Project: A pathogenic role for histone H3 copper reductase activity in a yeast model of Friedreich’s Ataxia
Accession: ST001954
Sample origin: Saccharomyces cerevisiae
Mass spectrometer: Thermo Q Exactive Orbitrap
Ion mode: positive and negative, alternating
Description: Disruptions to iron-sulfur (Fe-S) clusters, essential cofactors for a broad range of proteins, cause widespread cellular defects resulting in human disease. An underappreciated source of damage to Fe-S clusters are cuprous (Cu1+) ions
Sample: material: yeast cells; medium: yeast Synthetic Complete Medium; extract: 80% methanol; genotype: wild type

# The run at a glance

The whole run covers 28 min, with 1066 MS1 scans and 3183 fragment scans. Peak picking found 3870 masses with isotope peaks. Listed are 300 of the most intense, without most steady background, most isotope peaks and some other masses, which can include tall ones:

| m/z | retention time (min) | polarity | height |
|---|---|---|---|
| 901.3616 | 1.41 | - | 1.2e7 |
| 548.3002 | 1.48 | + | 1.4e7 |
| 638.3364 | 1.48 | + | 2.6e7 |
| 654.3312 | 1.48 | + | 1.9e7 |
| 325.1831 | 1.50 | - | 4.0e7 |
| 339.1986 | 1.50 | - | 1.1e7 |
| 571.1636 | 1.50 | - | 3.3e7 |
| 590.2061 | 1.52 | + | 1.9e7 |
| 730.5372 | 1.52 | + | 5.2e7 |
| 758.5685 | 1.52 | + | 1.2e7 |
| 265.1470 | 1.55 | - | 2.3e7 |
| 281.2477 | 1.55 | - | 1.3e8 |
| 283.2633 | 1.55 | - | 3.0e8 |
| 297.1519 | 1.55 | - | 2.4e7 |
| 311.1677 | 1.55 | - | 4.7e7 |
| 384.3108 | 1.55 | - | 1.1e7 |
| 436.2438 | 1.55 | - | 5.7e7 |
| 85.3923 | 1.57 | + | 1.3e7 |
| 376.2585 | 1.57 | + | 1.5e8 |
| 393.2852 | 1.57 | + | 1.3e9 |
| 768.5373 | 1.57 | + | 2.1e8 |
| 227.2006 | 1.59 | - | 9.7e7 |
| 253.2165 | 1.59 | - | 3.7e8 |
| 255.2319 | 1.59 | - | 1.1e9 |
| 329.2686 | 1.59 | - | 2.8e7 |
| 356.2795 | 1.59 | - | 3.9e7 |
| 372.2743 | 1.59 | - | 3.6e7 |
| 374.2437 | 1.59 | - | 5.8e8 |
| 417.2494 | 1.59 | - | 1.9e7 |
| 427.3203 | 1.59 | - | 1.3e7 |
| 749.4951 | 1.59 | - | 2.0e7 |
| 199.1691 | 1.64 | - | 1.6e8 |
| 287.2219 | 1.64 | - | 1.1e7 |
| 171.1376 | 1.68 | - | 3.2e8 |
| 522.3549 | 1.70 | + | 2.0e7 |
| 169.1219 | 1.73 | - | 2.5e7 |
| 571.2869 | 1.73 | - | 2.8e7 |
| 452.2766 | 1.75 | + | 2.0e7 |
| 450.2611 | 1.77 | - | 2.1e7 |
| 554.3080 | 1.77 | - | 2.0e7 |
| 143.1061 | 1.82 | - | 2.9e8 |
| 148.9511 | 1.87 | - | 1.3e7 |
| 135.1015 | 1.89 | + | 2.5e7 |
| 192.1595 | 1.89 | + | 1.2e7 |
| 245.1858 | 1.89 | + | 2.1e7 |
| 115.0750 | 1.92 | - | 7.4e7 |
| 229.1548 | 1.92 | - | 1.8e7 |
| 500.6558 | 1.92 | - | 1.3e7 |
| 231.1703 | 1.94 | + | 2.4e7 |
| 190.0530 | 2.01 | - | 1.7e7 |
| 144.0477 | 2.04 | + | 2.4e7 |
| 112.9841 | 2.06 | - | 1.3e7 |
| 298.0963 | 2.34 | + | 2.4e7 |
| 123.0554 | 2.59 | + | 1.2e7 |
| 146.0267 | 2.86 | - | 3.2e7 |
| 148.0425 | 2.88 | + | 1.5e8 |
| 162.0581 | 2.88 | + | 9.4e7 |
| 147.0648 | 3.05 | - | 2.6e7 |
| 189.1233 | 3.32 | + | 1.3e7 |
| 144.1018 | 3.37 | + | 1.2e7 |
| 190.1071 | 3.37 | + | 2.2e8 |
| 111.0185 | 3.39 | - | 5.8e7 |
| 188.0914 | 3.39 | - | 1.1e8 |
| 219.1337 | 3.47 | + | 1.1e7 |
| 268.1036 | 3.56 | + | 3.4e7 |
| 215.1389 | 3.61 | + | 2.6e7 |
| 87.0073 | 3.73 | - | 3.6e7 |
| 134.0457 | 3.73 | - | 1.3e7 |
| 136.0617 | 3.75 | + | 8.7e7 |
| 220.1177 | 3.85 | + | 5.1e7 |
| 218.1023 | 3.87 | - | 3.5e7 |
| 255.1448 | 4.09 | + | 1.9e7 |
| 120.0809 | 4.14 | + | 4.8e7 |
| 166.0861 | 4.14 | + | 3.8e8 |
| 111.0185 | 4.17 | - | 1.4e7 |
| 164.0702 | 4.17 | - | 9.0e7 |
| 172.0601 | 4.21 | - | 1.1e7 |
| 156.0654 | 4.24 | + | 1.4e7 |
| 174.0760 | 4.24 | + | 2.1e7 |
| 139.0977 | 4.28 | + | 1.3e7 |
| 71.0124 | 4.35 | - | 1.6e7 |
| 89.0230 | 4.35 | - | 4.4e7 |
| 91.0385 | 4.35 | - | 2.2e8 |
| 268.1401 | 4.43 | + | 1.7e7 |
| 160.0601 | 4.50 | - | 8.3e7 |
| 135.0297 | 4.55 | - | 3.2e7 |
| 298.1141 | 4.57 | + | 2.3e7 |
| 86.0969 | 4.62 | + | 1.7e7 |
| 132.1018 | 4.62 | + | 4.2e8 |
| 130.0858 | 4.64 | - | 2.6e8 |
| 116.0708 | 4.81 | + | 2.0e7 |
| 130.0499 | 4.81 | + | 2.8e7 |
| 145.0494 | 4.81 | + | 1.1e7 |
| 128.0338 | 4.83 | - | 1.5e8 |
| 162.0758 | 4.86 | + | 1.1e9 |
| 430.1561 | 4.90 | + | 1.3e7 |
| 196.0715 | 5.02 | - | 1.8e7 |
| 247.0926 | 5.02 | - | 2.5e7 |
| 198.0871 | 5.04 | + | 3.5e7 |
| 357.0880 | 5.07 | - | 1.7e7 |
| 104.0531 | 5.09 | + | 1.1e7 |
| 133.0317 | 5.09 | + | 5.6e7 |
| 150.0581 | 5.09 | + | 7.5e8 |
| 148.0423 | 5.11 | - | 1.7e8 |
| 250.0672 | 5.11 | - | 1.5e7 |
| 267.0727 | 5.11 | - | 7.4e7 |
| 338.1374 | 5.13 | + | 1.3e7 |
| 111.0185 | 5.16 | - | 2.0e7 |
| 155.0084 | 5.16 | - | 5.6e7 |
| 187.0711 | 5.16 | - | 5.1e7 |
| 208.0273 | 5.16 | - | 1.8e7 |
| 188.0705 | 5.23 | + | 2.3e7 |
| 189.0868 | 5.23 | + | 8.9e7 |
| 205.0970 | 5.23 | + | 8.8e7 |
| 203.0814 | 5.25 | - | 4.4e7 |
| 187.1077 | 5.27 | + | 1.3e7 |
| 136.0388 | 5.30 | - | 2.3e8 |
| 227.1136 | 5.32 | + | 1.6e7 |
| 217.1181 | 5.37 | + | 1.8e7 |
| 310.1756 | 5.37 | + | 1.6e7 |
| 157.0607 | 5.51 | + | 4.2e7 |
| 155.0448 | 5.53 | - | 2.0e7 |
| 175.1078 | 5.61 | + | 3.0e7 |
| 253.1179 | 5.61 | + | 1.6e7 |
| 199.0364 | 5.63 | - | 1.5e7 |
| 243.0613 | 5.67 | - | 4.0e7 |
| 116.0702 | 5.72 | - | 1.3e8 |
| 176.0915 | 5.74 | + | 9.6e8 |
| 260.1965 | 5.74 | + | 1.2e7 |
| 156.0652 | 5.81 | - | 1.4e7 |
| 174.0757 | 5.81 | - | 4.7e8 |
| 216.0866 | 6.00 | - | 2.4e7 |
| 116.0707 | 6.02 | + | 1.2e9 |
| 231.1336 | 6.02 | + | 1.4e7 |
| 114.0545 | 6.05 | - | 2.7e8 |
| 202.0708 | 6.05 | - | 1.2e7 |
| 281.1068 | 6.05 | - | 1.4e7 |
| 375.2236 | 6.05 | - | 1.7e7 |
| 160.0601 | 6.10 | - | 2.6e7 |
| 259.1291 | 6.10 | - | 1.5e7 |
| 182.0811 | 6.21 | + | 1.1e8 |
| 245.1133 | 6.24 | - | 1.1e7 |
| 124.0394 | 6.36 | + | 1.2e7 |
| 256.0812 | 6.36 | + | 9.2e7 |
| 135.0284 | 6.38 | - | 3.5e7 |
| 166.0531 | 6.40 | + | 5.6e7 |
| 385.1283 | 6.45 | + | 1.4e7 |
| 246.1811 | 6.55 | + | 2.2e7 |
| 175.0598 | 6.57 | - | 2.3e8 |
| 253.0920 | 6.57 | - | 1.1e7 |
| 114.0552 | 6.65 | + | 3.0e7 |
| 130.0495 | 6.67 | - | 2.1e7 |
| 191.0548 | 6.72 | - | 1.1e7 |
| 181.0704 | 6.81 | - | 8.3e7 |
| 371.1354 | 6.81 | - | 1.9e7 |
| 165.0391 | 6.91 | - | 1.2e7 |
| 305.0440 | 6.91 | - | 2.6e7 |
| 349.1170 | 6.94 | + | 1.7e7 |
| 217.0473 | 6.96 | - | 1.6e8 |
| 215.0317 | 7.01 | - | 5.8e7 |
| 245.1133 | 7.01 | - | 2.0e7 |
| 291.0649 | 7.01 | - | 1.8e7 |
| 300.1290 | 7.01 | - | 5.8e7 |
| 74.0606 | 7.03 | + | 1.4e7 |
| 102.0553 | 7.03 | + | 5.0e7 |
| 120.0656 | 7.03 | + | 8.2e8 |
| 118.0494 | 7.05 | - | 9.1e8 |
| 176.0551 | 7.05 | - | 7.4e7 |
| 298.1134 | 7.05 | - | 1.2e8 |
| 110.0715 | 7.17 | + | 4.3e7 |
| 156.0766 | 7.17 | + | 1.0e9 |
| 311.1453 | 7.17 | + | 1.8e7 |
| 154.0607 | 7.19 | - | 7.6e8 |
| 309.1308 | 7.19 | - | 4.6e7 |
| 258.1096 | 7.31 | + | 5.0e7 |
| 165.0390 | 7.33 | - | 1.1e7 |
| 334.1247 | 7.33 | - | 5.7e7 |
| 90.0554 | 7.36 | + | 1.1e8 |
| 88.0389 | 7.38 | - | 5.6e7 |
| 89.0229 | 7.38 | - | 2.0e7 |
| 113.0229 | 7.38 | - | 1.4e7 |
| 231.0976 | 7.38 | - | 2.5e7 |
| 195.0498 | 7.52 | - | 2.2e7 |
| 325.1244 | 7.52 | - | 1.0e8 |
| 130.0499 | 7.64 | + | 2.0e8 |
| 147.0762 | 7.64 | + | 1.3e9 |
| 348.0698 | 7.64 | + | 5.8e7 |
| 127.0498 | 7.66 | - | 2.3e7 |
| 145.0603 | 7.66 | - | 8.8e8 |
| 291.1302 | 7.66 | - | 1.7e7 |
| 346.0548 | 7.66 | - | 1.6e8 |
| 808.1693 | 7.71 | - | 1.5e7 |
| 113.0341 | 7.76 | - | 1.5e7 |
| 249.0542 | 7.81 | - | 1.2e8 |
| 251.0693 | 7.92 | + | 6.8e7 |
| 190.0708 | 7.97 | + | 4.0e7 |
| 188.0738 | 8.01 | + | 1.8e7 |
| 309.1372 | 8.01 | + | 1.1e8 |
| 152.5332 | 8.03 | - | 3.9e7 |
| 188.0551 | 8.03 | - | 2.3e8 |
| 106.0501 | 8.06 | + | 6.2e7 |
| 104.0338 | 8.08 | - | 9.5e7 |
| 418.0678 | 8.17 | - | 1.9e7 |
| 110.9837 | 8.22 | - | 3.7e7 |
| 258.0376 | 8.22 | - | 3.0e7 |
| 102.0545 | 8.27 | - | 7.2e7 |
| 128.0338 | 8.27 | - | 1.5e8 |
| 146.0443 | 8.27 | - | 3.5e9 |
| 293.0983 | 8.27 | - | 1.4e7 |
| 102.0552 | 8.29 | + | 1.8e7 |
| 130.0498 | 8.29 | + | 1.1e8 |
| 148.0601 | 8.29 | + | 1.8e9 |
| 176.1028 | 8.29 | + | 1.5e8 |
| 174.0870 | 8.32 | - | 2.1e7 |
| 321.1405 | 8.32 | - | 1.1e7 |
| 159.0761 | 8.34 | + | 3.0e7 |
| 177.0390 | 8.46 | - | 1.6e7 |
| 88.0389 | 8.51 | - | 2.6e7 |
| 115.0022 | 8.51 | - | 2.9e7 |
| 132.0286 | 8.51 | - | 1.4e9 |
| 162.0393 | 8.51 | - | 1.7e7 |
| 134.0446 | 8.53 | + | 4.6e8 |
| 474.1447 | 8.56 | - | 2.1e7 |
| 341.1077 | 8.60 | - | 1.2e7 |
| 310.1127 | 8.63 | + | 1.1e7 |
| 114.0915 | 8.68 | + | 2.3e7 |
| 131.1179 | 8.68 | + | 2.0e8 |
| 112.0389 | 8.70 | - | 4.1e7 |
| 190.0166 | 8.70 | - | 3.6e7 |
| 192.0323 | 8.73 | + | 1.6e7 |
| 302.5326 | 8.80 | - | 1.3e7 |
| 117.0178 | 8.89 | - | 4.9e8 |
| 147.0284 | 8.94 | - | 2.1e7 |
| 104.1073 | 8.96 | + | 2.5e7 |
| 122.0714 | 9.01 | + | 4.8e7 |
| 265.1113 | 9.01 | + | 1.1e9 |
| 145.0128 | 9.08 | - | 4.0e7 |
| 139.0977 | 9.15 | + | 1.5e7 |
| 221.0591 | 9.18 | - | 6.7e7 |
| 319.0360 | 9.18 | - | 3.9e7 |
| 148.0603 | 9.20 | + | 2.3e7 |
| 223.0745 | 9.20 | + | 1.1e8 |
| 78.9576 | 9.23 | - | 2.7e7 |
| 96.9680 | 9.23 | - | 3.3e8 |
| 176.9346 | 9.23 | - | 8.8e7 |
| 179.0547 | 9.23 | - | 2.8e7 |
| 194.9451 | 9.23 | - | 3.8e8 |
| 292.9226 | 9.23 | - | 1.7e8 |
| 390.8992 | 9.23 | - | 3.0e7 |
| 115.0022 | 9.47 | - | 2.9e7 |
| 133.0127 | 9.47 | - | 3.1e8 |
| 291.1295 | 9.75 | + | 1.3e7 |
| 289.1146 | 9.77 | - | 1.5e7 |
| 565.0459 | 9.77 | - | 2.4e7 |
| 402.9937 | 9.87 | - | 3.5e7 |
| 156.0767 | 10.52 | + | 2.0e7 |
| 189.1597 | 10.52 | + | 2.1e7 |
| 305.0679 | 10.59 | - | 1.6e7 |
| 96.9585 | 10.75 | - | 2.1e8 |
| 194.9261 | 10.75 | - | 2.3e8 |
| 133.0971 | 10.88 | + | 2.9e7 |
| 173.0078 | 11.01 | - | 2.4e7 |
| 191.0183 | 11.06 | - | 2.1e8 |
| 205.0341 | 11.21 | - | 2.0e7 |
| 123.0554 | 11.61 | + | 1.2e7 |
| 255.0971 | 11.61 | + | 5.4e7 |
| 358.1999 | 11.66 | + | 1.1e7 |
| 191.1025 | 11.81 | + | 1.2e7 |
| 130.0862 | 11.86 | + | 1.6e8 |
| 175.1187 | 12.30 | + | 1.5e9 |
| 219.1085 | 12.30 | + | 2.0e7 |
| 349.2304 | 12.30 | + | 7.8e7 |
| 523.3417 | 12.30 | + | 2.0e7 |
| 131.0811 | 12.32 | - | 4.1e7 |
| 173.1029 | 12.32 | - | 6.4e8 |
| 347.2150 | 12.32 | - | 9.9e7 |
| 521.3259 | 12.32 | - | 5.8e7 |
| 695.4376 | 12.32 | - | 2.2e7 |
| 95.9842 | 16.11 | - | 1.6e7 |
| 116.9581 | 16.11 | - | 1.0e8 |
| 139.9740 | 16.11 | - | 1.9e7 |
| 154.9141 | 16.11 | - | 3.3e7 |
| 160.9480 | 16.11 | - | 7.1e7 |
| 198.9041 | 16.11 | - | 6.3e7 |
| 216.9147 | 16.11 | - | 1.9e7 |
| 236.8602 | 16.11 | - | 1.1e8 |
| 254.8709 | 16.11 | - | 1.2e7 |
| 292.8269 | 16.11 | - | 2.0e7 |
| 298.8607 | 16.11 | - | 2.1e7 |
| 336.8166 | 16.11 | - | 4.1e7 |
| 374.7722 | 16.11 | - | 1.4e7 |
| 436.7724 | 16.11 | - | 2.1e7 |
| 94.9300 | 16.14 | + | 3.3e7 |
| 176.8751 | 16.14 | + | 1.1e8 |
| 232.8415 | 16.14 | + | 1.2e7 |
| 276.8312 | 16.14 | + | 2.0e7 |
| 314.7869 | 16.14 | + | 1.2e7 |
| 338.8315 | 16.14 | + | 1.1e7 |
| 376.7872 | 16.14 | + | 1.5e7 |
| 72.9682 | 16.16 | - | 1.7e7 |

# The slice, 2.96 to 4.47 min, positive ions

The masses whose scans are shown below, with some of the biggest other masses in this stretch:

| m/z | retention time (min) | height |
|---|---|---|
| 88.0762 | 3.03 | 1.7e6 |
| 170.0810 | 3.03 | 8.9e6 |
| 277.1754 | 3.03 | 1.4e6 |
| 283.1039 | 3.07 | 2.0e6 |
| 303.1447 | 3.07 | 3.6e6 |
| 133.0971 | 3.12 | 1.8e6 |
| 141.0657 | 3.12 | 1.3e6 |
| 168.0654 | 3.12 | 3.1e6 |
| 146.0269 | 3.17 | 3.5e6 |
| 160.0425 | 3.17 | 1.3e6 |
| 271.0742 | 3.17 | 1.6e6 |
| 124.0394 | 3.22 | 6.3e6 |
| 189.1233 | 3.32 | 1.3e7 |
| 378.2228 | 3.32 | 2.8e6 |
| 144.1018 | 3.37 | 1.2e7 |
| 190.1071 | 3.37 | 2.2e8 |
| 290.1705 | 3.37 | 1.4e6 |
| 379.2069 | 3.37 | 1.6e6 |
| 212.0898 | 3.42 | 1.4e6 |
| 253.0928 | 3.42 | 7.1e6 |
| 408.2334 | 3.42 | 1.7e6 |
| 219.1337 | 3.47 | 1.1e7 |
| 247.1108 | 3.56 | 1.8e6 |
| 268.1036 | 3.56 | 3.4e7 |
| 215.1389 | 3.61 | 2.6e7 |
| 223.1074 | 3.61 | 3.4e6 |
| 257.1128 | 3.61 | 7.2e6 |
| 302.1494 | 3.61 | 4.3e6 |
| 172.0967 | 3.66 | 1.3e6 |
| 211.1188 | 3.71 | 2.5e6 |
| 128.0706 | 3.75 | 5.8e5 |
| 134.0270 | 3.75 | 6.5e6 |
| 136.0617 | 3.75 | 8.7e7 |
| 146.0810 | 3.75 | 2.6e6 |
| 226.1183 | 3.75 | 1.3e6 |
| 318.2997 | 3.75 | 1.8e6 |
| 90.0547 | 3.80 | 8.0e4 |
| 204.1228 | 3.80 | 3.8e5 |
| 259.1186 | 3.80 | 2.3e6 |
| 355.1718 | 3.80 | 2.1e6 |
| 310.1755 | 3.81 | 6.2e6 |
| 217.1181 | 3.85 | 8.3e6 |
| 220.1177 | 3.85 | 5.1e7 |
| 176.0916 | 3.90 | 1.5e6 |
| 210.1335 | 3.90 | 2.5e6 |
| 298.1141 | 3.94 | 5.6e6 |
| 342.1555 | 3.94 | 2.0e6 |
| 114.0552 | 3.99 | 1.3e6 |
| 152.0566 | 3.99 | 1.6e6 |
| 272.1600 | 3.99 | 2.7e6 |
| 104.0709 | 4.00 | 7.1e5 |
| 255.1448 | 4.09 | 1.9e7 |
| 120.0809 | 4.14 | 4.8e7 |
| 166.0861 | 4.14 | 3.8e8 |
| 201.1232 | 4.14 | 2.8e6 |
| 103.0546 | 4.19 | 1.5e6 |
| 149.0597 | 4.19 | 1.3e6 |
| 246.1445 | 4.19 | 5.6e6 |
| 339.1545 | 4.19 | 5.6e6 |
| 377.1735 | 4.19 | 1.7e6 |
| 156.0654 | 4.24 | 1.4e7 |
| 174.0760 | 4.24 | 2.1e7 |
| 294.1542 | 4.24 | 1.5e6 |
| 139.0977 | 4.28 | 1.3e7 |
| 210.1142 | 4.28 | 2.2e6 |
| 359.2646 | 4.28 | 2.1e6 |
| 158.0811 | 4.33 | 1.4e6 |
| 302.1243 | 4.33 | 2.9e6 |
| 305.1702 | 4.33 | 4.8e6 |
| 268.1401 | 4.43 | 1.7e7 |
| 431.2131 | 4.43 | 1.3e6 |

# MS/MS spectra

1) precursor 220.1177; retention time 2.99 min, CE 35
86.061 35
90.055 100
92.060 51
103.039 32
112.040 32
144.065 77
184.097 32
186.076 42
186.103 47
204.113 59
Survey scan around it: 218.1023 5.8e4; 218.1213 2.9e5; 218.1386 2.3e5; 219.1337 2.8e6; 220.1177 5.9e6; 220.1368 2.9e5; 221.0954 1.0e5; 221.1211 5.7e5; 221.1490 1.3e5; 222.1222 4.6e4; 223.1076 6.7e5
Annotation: The ion is C9H18NO5+.
Assigned peaks: 186.076 C8H12NO4+; 184.097 C9H14NO3+ (2 H2O lost); 144.065 C6H10NO3+ (C3H8O2 lost); 112.040 C5H6NO2+; 103.039 C4H7O3+; 90.055 C3H8NO2+; 86.061 C4H8NO+

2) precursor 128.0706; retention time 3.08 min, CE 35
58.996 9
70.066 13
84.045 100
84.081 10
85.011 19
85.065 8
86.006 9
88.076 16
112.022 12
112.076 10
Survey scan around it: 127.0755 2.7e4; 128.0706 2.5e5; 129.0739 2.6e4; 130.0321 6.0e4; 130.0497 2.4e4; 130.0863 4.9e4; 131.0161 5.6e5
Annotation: The ion is C6H10NO2+.
Assigned peaks: 85.065 C5H9O+ (HNCO lost); 84.081 C5H10N+ (CO2 lost); 84.045 C4H6NO+ (C2H4O lost); 70.066 C4H8N+ (C2H2O2 lost)

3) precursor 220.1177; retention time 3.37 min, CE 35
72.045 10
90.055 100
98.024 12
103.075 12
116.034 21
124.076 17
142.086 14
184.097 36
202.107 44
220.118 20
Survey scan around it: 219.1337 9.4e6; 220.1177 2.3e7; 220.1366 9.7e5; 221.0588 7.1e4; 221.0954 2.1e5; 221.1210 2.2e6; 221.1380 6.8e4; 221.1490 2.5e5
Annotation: [M+H]+ of pantothenic acid (C9H17NO5); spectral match. CC(C)(CO)C(O)C(=O)NCCC(=O)O.
Assigned peaks: 220.118 C9H18NO5+ precursor; 202.107 C9H16NO4+ (H2O lost); 184.097 C9H14NO3+ (2 H2O lost); 142.086 C7H12NO2+ (C2H6O3 lost); 124.076 C7H10NO+; 116.034 C4H6NO3+ (*C(=O)NCCC(=O)O); 103.075 C5H11O2+ (*C(O)C(C)(C)CO); 98.024 C4H4NO2+; 90.055 C3H8NO2+; 72.045 C3H6NO+

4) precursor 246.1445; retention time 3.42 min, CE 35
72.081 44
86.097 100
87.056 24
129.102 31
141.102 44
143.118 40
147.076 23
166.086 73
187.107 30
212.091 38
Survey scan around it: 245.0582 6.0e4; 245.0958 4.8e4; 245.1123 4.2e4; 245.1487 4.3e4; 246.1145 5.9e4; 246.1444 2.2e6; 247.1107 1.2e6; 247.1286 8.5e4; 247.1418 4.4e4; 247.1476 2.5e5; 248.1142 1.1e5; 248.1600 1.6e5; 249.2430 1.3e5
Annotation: Tentatively Asn-Leu, CC(C)CC(NC(=O)C(N)CC(N)=O)C(=O)O or a related isomer (C10H19N3O4, [M+H]+). Likely class: Carboxylic acids and derivatives.
Assigned peaks: 187.107 C8H15N2O3+ (C2H5NO lost); 166.086 C9H12NO2+; 147.076 C5H11N2O3+ (C5H9NO lost); 143.118 C7H15N2O+; 141.102 C7H13N2O+; 129.102 C6H13N2O+; 87.056 C3H7N2O+; 86.097 C5H12N+; 72.081 C4H10N+
Structure candidates for C10H19N3O4 [M+H]+, most likely first: 40% Asn-Leu, CC(C)CC(NC(=O)C(N)CC(N)=O)C(=O)O; 5% Asparaginyl-Isoleucine, CCC(C)C(NC(=O)C(N)CC(N)=O)C(=O)O; 55% something else

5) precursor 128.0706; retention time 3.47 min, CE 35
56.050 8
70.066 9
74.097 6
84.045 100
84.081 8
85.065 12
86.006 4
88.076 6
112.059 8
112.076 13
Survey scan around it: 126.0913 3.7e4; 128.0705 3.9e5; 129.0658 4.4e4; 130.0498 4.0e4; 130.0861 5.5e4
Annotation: The ion is C6H10NO2+.
Assigned peaks: 85.065 C5H9O+ (HNCO lost); 84.081 C5H10N+ (CO2 lost); 84.045 C4H6NO+ (C2H4O lost); 70.066 C4H8N+ (C2H2O2 lost); 56.050 C3H6N+ (C3H4O2 lost)

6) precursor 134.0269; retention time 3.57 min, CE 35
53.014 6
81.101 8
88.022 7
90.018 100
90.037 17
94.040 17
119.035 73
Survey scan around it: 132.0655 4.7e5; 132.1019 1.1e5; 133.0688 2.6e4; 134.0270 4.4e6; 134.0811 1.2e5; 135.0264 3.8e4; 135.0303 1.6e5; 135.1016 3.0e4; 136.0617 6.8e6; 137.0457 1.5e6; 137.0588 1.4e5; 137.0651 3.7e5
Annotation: Tentative composition C4H8NO2S+. Some main peaks are unassigned, so the spectrum may be mixed.

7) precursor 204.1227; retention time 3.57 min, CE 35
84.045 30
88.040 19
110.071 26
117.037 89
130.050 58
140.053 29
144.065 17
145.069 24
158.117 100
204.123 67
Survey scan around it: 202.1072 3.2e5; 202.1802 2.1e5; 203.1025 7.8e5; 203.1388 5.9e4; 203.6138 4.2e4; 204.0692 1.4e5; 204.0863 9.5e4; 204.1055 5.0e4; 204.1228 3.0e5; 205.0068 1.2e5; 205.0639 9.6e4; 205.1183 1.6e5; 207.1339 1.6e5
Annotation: The ion is C9H18NO4+. Likely class: Carboxylic acids and derivatives.
Assigned peaks: 204.123 C9H18NO4+ precursor; 158.117 C8H16NO2+ (CH2O2 lost); 144.065 C6H10NO3+ (C3H8O lost); 130.050 C5H8NO3+ (C4H10O lost); 88.040 C3H6NO2+; 84.045 C4H6NO+

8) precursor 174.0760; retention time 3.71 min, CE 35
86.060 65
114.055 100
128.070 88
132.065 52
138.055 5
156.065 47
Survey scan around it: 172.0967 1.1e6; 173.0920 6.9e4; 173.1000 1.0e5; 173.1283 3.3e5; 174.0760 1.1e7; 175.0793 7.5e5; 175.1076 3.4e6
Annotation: C7H12NO4+; most likely C7H11NO4 as [M+H]+. No structure assigned.
Assigned peaks: 156.065 C7H10NO3+ (H2O lost); 138.055 C7H8NO2+ (2 H2O lost); 132.065 C5H10NO3+ (C2H2O lost); 128.070 C6H10NO2+ (CH2O2 lost); 114.055 C5H8NO2+ (C2H4O2 lost); 86.060 C4H8NO+ (C3H4O3 lost)

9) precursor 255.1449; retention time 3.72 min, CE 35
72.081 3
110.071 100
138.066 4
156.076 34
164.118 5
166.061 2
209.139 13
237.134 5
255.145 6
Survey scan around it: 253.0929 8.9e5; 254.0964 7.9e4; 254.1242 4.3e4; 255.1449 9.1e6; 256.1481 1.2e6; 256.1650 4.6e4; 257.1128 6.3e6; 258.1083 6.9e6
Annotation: [M+H]+ of C11H18N4O3; probably histidyl-dl-valine, CC(C)C(NC(=O)C(N)Cc1cnc[nH]1)C(=O)O or a near isomer.
Assigned peaks: 255.145 C11H19N4O3+ precursor; 237.134 C11H17N4O2+ (H2O lost); 209.139 C10H17N4O+ (CH2O2 lost); 164.118 C9H14N3+ (C2H5NO3 lost); 156.076 C6H10N3O2+ (C5H9NO lost); 110.071 C5H8N3+
Structure candidates for C11H18N4O3 [M+H]+, most likely first: 13% histidyl-dl-valine, CC(C)C(NC(=O)C(N)Cc1cnc[nH]1)C(=O)O; 4% valylhistidine, CC(C)C(N)C(=O)NC(Cc1cnc[nH]1)C(=O)O; 83% something else

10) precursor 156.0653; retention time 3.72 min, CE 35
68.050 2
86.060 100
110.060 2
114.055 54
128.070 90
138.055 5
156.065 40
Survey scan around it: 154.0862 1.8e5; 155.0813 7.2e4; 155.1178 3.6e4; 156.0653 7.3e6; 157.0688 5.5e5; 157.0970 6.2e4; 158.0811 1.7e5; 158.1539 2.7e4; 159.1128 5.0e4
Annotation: Comes out with scan 8, and the two masses fit one molecule, C7H11NO4, as [M+H]+ there and [M+H-H2O]+ here. That would make the ion C7H10NO3+.
Assigned peaks: 156.065 C7H10NO3+ precursor; 138.055 C7H8NO2+ (H2O lost); 128.070 C6H10NO2+ (CO lost); 114.055 C5H8NO2+ (C2H2O lost); 86.060 C4H8NO+ (C3H2O2 lost)

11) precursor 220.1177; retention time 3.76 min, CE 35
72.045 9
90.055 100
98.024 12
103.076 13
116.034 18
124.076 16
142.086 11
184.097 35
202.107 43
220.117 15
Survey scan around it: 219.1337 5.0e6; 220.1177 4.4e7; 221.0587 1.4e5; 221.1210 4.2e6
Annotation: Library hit: pantothenic acid; C9H17NO5; [M+H]+; OCC(C)(C)C(O)C(=O)NCCC(=O)O.
Assigned peaks: 220.117 C9H18NO5+ precursor; 202.107 C9H16NO4+ (H2O lost); 184.097 C9H14NO3+ (2 H2O lost); 142.086 C7H12NO2+ (C2H6O3 lost); 124.076 C7H10NO+; 116.034 C4H6NO3+ (*C(=O)NCCC(=O)O); 103.076 C5H11O2+ (*C(O)C(C)(C)CO); 98.024 C4H4NO2+; 90.055 C3H8NO2+; 72.045 C3H6NO+

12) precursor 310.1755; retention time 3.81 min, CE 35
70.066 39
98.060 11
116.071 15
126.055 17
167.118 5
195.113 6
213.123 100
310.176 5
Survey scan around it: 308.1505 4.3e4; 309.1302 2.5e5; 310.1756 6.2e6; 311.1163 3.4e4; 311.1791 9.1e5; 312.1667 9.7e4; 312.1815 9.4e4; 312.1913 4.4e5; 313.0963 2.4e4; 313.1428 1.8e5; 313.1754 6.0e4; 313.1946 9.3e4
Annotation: Tentatively Pro-Pro-Pro, O=C(O)C1CCCN1C(=O)C1CCCN1C(=O)C1CCCN1 or a related isomer (C15H23N3O4, [M+H]+). Likely class: Polypeptides.
Assigned peaks: 310.176 C15H24N3O4+ precursor; 213.123 C10H17N2O3+ (C5H7NO lost); 195.113 C10H15N2O2+; 167.118 C9H15N2O+; 126.055 C6H8NO2+; 116.071 C5H10NO2+; 98.060 C5H8NO+; 70.066 C4H8N+
Structure candidates for C15H23N3O4 [M+H]+, most likely first: 46% Pro-Pro-Pro, O=C(O)C1CCCN1C(=O)C1CCCN1C(=O)C1CCCN1; 54% something else

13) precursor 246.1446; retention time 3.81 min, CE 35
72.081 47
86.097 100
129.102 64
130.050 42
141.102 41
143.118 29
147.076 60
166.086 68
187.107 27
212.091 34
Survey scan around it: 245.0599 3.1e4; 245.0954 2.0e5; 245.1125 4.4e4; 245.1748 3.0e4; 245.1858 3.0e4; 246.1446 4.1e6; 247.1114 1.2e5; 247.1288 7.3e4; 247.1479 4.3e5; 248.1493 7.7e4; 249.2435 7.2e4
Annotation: C10H20N3O4+; most likely C10H19N3O4 as [M+H]+. No structure assigned. Likely class: Carboxylic acids and derivatives.
Assigned peaks: 187.107 C8H15N2O3+ (C2H5NO lost); 166.086 C9H12NO2+; 147.076 C5H11N2O3+ (C5H9NO lost); 143.118 C7H15N2O+; 141.102 C7H13N2O+; 130.050 C5H8NO3+; 129.102 C6H13N2O+; 86.097 C5H12N+; 72.081 C4H10N+

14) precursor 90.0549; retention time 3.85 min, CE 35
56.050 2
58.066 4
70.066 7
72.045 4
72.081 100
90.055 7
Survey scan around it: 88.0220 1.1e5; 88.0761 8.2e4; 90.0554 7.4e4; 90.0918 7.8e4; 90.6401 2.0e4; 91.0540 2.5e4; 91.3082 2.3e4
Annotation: This mass peaks at the same time as that of scan 3, whose fragments include this mass, so it may be a piece broken off in the ion source. Going by this scan only: The ion is C3H8NO2+. Some main peaks are unassigned, so the spectrum may be mixed. The spectrum may be mixed.

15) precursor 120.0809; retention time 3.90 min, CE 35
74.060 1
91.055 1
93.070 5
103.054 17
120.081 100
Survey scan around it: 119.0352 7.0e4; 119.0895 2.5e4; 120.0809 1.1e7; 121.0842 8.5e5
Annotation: The ion is C8H10N+.
Assigned peaks: 120.081 C8H10N+ precursor; 103.054 C8H7+ (NH3 lost); 93.070 C7H9+ (HCN lost); 91.055 C7H7+ (CH3N lost)

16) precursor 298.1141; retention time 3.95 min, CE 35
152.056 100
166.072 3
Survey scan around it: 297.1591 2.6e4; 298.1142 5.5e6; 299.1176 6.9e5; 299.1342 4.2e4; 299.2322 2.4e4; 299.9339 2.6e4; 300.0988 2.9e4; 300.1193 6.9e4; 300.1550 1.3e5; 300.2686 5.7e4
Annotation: The ion is C11H16N5O5+.
Assigned peaks: 152.056 C5H6N5O+

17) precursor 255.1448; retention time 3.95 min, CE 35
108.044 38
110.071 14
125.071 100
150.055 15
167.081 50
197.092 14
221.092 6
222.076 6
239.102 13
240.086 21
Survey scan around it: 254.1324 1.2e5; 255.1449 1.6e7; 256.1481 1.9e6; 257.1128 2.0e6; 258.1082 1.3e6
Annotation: Tentative composition C11H19N4O3+.
Assigned peaks: 197.092 C9H13N2O3+ (C2H6N2 lost); 167.081 C8H11N2O2+ (C3H8N2O lost); 150.055 C8H8NO2+; 125.071 C6H9N2O+; 110.071 C5H8N3+; 108.044 C6H6NO+

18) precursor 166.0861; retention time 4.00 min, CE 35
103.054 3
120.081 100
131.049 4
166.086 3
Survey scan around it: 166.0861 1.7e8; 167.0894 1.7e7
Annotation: Neutral formula C9H11NO2 ([M+H]+); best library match Phenylalanine, SMILES NC(Cc1ccccc1)C(=O)O.
Assigned peaks: 166.086 C9H12NO2+ precursor; 131.049 C9H7O+ (H2O + NH3 lost); 120.081 C8H10N+ (CH2O2 lost); 103.054 C8H7+ (CH5NO2 lost)

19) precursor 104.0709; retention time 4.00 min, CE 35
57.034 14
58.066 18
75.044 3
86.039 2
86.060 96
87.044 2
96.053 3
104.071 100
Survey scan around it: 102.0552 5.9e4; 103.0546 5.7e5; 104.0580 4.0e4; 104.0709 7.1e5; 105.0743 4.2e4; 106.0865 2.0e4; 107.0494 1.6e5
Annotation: Tentatively 3-aminoisobutanoic acid, CC(CN)C(=O)O or a related isomer (C4H9NO2, [M+H]+).
Assigned peaks: 104.071 C4H10NO2+ precursor; 86.060 C4H8NO+ (H2O lost); 58.066 C3H8N+ (CH2O2 lost); 57.034 C3H5O+ (CH5NO lost)
Structure candidates for C4H9NO2 [M+H]+, most likely first: 40% 3-aminoisobutanoic acid, CC(CN)C(=O)O; 60% something else

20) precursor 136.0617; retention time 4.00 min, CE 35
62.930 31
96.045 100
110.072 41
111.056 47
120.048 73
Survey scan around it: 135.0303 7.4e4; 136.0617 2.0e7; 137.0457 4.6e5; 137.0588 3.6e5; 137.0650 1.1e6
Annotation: Tentative composition C5H6N5+. Some main peaks are unassigned, so the spectrum may be mixed.

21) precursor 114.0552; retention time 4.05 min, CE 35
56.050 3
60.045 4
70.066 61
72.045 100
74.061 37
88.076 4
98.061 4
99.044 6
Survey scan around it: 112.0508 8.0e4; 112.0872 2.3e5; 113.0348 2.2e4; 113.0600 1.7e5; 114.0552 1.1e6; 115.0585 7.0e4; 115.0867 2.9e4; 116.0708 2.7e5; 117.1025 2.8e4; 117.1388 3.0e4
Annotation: The ion is C5H8NO2+.
Assigned peaks: 72.045 C3H6NO+ (C2H2O lost); 70.066 C4H8N+ (CO2 lost)

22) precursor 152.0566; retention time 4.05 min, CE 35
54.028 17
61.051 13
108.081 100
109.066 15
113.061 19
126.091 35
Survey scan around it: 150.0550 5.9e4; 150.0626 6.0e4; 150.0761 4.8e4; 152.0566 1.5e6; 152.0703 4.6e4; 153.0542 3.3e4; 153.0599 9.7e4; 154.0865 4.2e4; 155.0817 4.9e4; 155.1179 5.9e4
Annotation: Appears at about the same time as scan 16, whose fragments include this mass, so it may be a piece formed before the scan. Without that clue: Formula: undetermined. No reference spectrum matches.

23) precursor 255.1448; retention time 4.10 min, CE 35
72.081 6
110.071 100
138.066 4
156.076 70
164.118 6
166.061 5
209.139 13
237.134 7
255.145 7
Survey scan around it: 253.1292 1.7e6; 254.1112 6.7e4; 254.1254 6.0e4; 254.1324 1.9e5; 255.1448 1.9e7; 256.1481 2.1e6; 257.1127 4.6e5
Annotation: Tentatively valylhistidine, CC(C)C(N)C(=O)NC(Cc1cnc[nH]1)C(=O)O or a related isomer (C11H18N4O3, [M+H]+). Likely class: Carboxylic acids and derivatives.
Assigned peaks: 255.145 C11H19N4O3+ precursor; 237.134 C11H17N4O2+ (H2O lost); 209.139 C10H17N4O+ (CH2O2 lost); 166.061 C7H8N3O2+ (C4H11NO lost); 164.118 C9H14N3+ (C2H5NO3 lost); 156.076 C6H10N3O2+ (C5H9NO lost); 110.071 C5H8N3+; 72.081 C4H10N+
Structure candidates for C11H18N4O3 [M+H]+, most likely first: 42% valylhistidine, CC(C)C(N)C(=O)NC(Cc1cnc[nH]1)C(=O)O; 58% something else

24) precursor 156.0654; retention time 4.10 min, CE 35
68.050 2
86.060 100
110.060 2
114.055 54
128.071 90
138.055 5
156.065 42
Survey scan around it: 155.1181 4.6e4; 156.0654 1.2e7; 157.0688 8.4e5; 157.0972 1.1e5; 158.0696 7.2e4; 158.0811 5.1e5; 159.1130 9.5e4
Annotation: This mass peaks at the same time as that of scan 8, and together they fit one molecule, C7H11NO4, as [M+H]+ there and [M+H-H2O]+ here. That would make the ion C7H10NO3+.
Assigned peaks: 156.065 C7H10NO3+ precursor; 138.055 C7H8NO2+ (H2O lost); 128.071 C6H10NO2+ (CO lost); 114.055 C5H8NO2+ (C2H2O lost); 86.060 C4H8NO+ (C3H2O2 lost)

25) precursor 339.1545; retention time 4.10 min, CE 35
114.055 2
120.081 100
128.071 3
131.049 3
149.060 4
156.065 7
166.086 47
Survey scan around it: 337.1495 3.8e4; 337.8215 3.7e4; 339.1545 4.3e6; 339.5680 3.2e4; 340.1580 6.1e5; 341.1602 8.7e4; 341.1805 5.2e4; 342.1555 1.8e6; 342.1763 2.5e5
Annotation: C16H23N2O6+; most likely C16H22N2O6 as [M+H]+. No structure assigned.
Assigned peaks: 166.086 C9H12NO2+; 156.065 C7H10NO3+; 149.060 C9H9O2+; 120.081 C8H10N+

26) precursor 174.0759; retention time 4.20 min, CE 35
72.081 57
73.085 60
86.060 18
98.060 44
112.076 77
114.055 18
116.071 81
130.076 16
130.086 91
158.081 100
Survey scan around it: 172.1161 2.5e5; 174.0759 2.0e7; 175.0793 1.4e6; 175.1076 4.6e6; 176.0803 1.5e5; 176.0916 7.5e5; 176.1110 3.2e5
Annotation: The ion is C7H12NO4+. Possibly formed in the source.
Assigned peaks: 130.086 C6H12NO2+ (CO2 lost); 116.071 C5H10NO2+ (C2H2O2 lost); 114.055 C5H8NO2+ (C2H4O2 lost); 112.076 C6H10NO+ (CH2O3 lost); 98.060 C5H8NO+ (C2H4O3 lost); 86.060 C4H8NO+ (C3H4O3 lost); 72.081 C4H10N+

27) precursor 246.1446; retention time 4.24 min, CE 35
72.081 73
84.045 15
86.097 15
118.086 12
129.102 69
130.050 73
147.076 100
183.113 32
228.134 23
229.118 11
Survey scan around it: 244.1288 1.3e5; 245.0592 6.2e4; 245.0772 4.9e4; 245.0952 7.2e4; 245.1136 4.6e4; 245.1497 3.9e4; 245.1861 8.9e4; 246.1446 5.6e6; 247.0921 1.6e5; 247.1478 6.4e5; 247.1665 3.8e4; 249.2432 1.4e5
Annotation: Tentatively H-Val-Gln-OH, CC(C)C(N)C(=O)NC(CCC(N)=O)C(=O)O or a related isomer (C10H19N3O4, [M+H]+).
Assigned peaks: 229.118 C10H17N2O4+ (NH3 lost); 228.134 C10H18N3O3+ (H2O lost); 183.113 C9H15N2O2+ (CH5NO2 lost); 147.076 C5H11N2O3+ (C5H9NO lost); 130.050 C5H8NO3+; 129.102 C6H13N2O+; 118.086 C5H12NO2+; 86.097 C5H12N+; 84.045 C4H6NO+; 72.081 C4H10N+

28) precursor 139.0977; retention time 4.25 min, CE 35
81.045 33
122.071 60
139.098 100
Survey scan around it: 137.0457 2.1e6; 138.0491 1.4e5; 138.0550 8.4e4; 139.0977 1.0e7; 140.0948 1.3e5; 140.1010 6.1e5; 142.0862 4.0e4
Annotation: The ion is C6H11N4+.
Assigned peaks: 139.098 C6H11N4+ precursor; 122.071 C6H8N3+ (NH3 lost); 81.045 C4H5N2+ (C2H6N2 lost)

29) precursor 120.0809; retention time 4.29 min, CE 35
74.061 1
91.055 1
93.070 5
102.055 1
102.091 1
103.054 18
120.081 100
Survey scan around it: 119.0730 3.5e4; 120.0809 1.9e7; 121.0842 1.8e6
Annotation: This mass peaks at the same time as that of scan 18, whose fragments include this mass, so it may be a piece formed before the scan. Going by this scan only: The ion is C8H10N+.
Assigned peaks: 120.081 C8H10N+ precursor; 103.054 C8H7+ (NH3 lost); 93.070 C7H9+ (HCN lost); 91.055 C7H7+ (CH3N lost)

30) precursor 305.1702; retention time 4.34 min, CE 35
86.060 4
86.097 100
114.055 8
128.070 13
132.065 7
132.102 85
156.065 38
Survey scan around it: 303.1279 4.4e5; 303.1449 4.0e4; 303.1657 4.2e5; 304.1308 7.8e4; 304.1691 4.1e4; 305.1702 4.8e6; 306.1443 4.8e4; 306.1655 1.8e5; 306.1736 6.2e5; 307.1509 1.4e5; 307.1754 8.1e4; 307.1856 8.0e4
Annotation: Ranked ion formulas (unconfirmed): C13H25N2O6+ 0.86. Top candidate: [M+H]+ of C13H24N2O6. Under C13H25N2O6+: fragment formulas: 156.065 C7H10NO3+, 132.102 C6H14NO2+, 132.065 C5H10NO3+, 128.070 C6H10NO2+, 114.055 C5H8NO2+, 86.097 C5H12N+. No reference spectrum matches.

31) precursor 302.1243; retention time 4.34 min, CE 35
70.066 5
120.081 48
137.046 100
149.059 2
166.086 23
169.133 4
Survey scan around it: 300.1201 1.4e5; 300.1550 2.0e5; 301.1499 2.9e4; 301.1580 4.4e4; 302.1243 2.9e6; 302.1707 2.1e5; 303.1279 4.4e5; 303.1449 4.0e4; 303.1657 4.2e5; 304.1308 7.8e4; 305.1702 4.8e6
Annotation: Tentative composition C14H16N5O3+.
Assigned peaks: 166.086 C9H12NO2+; 137.046 C5H5N4O+; 120.081 C8H10N+; 70.066 C4H8N+

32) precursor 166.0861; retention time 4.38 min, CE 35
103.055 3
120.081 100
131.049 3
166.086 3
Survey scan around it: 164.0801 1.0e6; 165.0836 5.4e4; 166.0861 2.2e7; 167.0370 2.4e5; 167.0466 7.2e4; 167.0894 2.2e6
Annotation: Putatively Phenylalanine (C9H11NO2, [M+H]+): NC(Cc1ccccc1)C(=O)O.
Assigned peaks: 166.086 C9H12NO2+ precursor; 131.049 C9H7O+ (H2O + NH3 lost); 120.081 C8H10N+ (CH2O2 lost); 103.055 C8H7+ (CH5NO2 lost)

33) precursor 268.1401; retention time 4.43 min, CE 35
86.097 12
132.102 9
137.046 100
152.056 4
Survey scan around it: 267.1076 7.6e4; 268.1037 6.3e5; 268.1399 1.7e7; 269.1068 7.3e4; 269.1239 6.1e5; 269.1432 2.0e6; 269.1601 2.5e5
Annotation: C11H18N5O3+; most likely C11H17N5O3 as [M+H]+. No structure assigned.
Assigned peaks: 152.056 C5H6N5O+; 137.046 C5H5N4O+; 132.102 C6H14NO2+; 86.097 C5H12N+

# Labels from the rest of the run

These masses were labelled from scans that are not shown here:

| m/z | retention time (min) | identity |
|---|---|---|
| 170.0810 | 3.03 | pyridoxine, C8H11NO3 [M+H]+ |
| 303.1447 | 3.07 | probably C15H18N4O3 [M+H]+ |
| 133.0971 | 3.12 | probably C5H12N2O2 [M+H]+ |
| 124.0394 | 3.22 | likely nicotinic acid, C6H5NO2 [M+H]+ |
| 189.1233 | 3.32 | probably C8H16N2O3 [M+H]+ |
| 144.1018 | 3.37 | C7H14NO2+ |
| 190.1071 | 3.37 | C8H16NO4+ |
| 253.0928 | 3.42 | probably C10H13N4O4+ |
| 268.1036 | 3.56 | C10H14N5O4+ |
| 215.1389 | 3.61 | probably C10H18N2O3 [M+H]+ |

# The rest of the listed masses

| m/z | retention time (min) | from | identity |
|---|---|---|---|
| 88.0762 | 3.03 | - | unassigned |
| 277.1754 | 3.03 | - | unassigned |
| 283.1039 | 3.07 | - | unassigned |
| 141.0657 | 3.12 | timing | probably [M+NH4]+ of the molecule that gives 124.0394 (likely nicotinic acid) |
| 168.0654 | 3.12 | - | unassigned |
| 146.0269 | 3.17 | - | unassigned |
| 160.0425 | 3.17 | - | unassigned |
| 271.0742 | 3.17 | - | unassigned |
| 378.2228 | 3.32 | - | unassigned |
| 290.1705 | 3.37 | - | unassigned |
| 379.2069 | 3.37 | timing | probably [2M+H]+ of the molecule that gives 190.1071 (C8H15NO4) |
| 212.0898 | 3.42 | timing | probably [M+Na]+ of the molecule that gives 190.1071 (C8H15NO4) |
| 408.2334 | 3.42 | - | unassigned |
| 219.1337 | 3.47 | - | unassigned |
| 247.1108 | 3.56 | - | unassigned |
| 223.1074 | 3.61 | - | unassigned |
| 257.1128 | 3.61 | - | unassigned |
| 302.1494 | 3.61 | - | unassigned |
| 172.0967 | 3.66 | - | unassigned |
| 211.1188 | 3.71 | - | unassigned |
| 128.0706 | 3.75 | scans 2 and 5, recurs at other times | C6H10NO2+ (perhaps background, or a peak's tail) |
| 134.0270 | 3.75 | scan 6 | tentatively C4H8NO2S+ (the spectrum may be mixed) |
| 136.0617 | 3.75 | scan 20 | tentatively C5H6N5+ (the spectrum may be mixed) |
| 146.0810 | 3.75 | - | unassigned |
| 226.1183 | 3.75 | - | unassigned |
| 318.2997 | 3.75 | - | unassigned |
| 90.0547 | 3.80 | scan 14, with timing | C3H8NO2+, probably an in-source fragment of the molecule that gives 220.1177 (putatively pantothenic acid) |
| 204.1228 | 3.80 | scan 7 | C9H18NO4+ |
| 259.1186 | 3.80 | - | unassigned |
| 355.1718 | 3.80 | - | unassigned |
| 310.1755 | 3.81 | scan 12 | tentatively Pro-Pro-Pro or an isomer, C15H23N3O4 [M+H]+ |
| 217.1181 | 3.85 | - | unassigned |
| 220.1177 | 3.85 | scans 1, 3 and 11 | putatively pantothenic acid, C9H17NO5 [M+H]+ |
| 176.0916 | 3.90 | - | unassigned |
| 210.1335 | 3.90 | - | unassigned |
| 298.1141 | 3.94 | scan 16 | C11H16N5O5+ |
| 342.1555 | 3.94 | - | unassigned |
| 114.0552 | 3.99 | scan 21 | C5H8NO2+ |
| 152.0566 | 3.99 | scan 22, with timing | probably an in-source fragment of the molecule that gives 298.1141 (C11H16N5O5+) |
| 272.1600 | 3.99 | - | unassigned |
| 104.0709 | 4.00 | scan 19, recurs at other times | tentatively 3-aminoisobutanoic acid or an isomer, C4H9NO2 [M+H]+ (perhaps background, or a peak's tail) |
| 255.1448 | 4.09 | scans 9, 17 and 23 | likely histidyl-dl-valine or an isomer, C11H18N4O3 [M+H]+ |
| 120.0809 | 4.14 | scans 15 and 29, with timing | C8H10N+, probably an in-source fragment of the molecule that gives 166.0861 (putatively Phenylalanine) |
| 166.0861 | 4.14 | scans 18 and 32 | putatively Phenylalanine, C9H11NO2 [M+H]+ |
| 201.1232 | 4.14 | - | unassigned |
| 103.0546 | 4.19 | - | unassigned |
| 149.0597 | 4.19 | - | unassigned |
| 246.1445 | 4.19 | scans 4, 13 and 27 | tentatively Asn-Leu or an isomer, C10H19N3O4 [M+H]+ |
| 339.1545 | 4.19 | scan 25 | probably C16H22N2O6 [M+H]+ |
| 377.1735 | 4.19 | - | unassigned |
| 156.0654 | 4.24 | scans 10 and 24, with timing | probably [M+H-H2O]+ of the molecule that gives 174.0760 (C7H11NO4) |
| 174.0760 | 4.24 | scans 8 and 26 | probably C7H11NO4 [M+H]+ |
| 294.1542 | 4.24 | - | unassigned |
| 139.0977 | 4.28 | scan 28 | C6H11N4+ |
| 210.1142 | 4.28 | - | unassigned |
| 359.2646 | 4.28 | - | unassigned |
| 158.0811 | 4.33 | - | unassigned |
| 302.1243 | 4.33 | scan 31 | tentatively C14H16N5O3+ |
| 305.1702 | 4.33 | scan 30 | unassigned |
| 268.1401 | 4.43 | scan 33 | probably C11H17N5O3 [M+H]+ |
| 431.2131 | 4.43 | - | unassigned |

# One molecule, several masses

- At 3.22 min, 2 masses probably come from one molecule, likely nicotinic acid (C6H5NO2): 124.0394 [M+H]+ and 141.0657 [M+NH4]+.
- At 3.37 min, 3 masses probably come from one molecule, C8H15NO4: 190.1071 [M+H]+, 212.0898 [M+Na]+ and 379.2069 [2M+H]+.
- At 3.85 min, 2 masses probably come from one molecule, putatively pantothenic acid (C9H17NO5): 220.1177 [M+H]+ and 90.0547 fragment.
- At 4.14 min, 2 masses probably come from one molecule, putatively Phenylalanine (C9H11NO2): 166.0861 [M+H]+ and 120.0809 fragment.
- At 4.24 min, 2 masses probably come from one molecule, C7H11NO4: 174.0760 [M+H]+ and 156.0654 [M+H-H2O]+.